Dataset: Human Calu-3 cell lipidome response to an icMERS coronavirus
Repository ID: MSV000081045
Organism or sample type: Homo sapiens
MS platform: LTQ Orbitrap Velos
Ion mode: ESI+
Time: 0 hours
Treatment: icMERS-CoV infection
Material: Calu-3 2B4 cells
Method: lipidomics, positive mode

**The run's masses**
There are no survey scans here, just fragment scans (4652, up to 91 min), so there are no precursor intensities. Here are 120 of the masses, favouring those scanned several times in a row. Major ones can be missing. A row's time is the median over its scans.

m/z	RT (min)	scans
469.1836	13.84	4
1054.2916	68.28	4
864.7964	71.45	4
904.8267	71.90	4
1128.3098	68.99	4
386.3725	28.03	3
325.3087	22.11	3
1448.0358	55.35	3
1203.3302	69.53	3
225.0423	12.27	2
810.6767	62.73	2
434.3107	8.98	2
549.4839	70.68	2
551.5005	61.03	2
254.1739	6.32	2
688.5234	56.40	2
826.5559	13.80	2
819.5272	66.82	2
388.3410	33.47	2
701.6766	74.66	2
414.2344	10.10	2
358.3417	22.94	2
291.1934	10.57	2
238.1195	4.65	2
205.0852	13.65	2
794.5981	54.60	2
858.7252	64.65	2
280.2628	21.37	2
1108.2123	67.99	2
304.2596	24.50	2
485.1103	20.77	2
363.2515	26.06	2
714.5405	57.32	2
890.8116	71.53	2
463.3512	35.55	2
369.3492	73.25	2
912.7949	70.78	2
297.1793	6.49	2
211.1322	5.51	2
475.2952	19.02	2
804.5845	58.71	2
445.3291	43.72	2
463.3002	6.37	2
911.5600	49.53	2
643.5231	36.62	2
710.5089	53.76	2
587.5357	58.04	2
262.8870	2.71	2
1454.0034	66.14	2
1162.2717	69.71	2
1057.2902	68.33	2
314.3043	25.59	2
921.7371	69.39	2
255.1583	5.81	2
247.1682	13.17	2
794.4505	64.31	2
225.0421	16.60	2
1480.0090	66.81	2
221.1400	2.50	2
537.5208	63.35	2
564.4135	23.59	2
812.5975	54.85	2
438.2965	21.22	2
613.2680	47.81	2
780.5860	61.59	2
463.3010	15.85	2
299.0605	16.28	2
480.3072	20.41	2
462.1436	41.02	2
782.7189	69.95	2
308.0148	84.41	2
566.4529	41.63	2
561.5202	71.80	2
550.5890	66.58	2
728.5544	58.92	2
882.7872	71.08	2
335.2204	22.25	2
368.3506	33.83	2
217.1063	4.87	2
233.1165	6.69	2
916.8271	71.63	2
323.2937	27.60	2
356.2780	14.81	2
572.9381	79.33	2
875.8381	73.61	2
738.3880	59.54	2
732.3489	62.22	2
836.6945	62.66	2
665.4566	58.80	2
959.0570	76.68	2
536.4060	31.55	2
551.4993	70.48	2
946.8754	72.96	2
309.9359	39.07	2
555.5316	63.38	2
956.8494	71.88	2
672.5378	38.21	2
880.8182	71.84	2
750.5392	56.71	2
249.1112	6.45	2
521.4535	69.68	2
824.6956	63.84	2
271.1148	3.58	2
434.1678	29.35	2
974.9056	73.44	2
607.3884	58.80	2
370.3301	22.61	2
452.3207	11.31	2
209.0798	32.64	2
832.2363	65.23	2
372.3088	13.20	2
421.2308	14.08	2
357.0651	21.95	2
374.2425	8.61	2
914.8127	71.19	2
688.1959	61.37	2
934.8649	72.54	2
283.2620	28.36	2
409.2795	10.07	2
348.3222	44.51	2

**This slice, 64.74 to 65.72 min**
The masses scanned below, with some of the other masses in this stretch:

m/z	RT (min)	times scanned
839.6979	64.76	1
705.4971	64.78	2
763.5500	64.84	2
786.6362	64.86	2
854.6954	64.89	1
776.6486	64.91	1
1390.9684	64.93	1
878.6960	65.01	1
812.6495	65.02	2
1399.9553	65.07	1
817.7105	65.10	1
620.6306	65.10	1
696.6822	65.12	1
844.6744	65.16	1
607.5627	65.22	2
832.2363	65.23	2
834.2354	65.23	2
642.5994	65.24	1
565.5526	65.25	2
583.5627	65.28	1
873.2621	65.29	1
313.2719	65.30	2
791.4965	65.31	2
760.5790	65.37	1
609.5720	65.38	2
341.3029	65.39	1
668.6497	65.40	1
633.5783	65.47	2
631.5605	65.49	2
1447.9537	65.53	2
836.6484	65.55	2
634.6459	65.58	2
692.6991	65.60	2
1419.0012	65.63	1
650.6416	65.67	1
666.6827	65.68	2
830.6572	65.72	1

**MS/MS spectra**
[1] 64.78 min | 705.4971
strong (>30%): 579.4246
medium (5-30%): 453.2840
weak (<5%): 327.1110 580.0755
Best ion formula, uncertain: C45H70O4P+. This scan alone may not settle the call. Much of the strong signal is not assigned to this ion.

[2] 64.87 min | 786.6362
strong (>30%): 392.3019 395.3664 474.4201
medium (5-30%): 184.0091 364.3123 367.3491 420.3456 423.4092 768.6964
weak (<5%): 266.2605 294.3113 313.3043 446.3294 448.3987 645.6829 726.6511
Ion formula C45H89NO7P+; adduct and structure open. This scan alone may not settle the call.

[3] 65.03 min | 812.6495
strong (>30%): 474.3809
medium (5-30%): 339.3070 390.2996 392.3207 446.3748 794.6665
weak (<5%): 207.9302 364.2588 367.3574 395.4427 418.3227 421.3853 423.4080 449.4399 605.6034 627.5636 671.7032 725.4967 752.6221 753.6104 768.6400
Likely formula C47H90NO7P ([M+H]+, ion C47H91NO7P+). This scan alone may not settle the call. (p = 0.92).
Peak assignments:
  390.2996: C24H40NO3+

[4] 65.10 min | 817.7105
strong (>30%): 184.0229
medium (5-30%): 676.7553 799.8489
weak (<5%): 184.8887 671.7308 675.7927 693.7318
Best ion formula, uncertain: C47H98N2O6P+. This scan alone may not settle the call.

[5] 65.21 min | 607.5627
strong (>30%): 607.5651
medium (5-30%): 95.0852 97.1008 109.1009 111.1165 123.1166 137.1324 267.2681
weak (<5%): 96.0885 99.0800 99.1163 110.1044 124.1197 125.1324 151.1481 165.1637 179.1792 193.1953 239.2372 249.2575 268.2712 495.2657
Ion formula C39H75O4+; adduct and structure open. (p = 1.00).
Peak assignments:
  95.0852: C7H11+
  97.1008: C7H13+
  109.1009: C8H13+
  111.1165: C8H15+
  123.1166: C9H15+
  125.1324: C9H17+
  137.1324: C10H17+
  151.1481: C11H19+
  165.1637: C12H21+
  249.2575: C18H33+
  267.2681: C18H35O+
  607.5651: C39H75O4+ (precursor)

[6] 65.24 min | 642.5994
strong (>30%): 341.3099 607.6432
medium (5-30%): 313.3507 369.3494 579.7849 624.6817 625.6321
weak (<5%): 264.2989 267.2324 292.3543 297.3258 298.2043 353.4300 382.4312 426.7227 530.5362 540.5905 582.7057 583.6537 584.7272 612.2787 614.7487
Ion formula C39H80NO5+; adduct and structure open.

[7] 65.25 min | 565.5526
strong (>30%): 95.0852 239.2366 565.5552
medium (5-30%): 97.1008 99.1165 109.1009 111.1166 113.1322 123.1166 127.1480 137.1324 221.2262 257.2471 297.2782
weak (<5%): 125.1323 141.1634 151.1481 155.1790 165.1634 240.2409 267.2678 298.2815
Best ion formula, uncertain: C37H73O3+. Another ion of the same compound would help confirm this. (p = 0.61).
Peak assignments:
  95.0852: C7H11+
  97.1008: C7H13+
  99.1165: C7H15+
  109.1009: C8H13+
  111.1166: C8H15+
  113.1322: C8H17+
  123.1166: C9H15+
  125.1323: C9H17+
  127.1480: C9H19+
  137.1324: C10H17+
  141.1634: C10H21+
  151.1481: C11H19+
  155.1790: C11H23+
  165.1634: C12H21+
  221.2262: C16H29+
  239.2366: C16H31O+
  257.2471: C16H33O2+
  267.2678: C18H35O+
  297.2782: C19H37O2+
  565.5552: C37H73O3+ (precursor)

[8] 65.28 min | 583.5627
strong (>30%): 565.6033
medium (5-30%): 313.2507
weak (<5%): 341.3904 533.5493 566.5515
Best ion formula, uncertain: C37H75O4+. This scan alone may not settle the call. Much of the strong signal is not assigned to this ion.

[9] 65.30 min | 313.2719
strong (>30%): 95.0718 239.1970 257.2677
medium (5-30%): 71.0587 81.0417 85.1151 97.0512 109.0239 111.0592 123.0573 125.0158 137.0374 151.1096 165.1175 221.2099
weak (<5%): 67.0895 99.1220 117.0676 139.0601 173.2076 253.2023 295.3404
Best ion formula, uncertain: C19H37O3+. This scan alone may not settle the call. Much of the strong signal is not assigned to this ion.

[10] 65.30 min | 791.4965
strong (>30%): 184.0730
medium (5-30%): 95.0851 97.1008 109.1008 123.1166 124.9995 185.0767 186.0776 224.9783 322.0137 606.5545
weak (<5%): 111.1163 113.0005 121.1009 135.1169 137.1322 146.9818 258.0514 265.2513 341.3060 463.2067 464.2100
By mass alone: 123.1166 C9H15+, 109.1008 C8H13+, 97.1008 C7H13+, 95.0851 C7H11+.

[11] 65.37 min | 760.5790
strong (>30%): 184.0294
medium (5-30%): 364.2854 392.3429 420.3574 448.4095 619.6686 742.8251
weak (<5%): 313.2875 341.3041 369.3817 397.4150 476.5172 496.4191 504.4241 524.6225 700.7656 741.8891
Best ion formula, uncertain: C42H83NO8P+. This scan alone may not settle the call.

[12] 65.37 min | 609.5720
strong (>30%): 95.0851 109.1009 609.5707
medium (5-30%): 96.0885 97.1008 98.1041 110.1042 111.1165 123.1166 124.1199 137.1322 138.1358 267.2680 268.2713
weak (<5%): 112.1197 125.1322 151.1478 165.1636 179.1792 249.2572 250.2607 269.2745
By mass alone: 165.1636 C12H21+, 151.1478 C11H19+, 137.1322 C10H17+, 125.1322 C9H17+, 123.1166 C9H15+, 111.1165 C8H15+, 109.1009 C8H13+, 97.1008 C7H13+, 95.0851 C7H11+.

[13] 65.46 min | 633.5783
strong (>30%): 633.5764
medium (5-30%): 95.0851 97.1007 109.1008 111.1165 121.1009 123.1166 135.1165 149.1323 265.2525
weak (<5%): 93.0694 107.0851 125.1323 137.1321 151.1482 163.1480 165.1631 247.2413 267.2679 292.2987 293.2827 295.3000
Best ion formula, uncertain: C41H77O4+. (p = 0.81).
Peak assignments:
  93.0694: C7H9+
  95.0851: C7H11+
  97.1007: C7H13+
  107.0851: C8H11+
  109.1008: C8H13+
  111.1165: C8H15+
  121.1009: C9H13+
  123.1166: C9H15+
  125.1323: C9H17+
  135.1165: C10H15+
  137.1321: C10H17+
  149.1323: C11H17+
  151.1482: C11H19+
  163.1480: C12H19+
  165.1631: C12H21+
  247.2413: C18H31+
  265.2525: C18H33O+
  267.2679: C18H35O+
  293.2827: C20H37O+
  295.3000: C20H39O+
  633.5764: C41H77O4+ (precursor)

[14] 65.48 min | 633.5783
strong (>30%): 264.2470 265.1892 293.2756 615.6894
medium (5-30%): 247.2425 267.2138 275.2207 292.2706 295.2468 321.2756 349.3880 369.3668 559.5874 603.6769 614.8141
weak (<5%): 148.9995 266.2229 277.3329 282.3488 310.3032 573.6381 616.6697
Best ion formula, uncertain: C41H77O4+. This scan alone may not settle the call.

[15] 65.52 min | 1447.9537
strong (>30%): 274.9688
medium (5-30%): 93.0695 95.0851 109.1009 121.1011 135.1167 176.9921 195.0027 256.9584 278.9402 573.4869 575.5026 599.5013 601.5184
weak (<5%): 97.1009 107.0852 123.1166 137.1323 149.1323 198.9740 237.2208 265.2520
Best ion formula, uncertain: C79H142NaO17P2+. (p = 0.66).
Peak assignments:
  93.0695: C7H9+
  95.0851: C7H11+
  109.1009: C8H13+
  121.1011: C9H13+
  123.1166: C9H15+
  135.1167: C10H15+
  176.9921: C3H7NaO5P+
  195.0027: C3H9NaO6P+
  256.9584: C3H8NaO8P2+
  274.9688: C3H10NaO9P2+

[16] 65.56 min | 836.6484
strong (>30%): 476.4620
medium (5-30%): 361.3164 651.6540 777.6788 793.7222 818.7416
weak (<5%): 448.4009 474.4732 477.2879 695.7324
Ion formula C49H91NO7P+; adduct and structure open. This scan alone may not settle the call.

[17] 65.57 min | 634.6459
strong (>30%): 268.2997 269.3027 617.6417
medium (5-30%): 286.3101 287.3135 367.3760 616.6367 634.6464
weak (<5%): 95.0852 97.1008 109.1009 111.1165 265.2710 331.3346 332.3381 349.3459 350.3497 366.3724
Likely formula C42H83NO2 ([M+H]+, ion C42H84NO2+).

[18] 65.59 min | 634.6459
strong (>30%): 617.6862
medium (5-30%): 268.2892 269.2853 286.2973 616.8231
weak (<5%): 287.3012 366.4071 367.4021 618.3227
Best ion formula, uncertain: C42H84NO2+. Much of the strong signal is not assigned to this ion.

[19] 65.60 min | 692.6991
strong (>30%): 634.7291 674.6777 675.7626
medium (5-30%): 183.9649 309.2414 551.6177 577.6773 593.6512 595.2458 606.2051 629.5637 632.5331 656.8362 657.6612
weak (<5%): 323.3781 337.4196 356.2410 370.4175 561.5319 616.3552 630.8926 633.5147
Likely inorganic or metal-containing ion. (p = 0.65)

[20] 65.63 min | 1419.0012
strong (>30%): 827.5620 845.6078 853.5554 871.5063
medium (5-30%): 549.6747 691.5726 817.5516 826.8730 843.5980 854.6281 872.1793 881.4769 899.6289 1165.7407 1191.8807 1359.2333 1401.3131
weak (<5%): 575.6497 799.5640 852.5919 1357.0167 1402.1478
Best ion formula, uncertain: C77H146NO17P2+. Much of the strong signal is not assigned to this ion.

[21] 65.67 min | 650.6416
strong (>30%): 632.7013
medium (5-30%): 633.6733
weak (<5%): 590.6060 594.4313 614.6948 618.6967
Ion formula C42H84NO3+; adduct and structure open. This scan alone may not settle the call.

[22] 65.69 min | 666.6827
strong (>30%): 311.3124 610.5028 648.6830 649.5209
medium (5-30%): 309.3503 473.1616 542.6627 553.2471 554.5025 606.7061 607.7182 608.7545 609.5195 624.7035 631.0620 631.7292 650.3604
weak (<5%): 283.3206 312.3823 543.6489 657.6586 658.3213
Likely inorganic or metal-containing ion. (p = 0.65)

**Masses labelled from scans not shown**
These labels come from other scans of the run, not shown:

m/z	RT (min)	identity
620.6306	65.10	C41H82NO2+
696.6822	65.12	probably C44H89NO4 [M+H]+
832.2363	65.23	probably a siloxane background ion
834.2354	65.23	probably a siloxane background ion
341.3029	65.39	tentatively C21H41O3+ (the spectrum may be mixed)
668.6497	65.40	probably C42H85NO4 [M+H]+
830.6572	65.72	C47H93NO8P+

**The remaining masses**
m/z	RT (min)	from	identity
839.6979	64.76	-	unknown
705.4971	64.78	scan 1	tentatively C45H70O4P+ (the spectrum may be mixed)
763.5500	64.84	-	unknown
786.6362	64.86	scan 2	probably C45H89NO7P+
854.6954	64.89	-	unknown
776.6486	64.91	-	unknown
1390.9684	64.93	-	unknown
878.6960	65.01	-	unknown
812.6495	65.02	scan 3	probably C47H90NO7P [M+H]+
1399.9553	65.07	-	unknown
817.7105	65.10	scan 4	tentatively C47H98N2O6P+
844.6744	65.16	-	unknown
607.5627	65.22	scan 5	C39H75O4+
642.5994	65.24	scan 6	probably C39H80NO5+
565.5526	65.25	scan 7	tentatively C37H73O3+
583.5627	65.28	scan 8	tentatively C37H75O4+ (the spectrum may be mixed)
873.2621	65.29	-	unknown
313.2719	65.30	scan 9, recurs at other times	tentatively C19H37O3+ (the spectrum may be mixed) (perhaps background, or a peak's tail)
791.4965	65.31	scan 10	unknown
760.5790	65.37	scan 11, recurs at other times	tentatively C42H83NO8P+ (perhaps background, or a peak's tail)
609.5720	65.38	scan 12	unknown
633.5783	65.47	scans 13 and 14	tentatively C41H77O4+
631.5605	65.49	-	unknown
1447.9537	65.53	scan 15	tentatively C79H142NaO17P2+
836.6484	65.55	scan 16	probably C49H91NO7P+
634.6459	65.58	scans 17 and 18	probably C42H83NO2 [M+H]+
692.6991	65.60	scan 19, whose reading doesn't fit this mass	unknown
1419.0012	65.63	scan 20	tentatively C77H146NO17P2+ (the spectrum may be mixed)
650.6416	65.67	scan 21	probably C42H84NO3+
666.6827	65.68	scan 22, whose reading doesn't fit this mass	unknown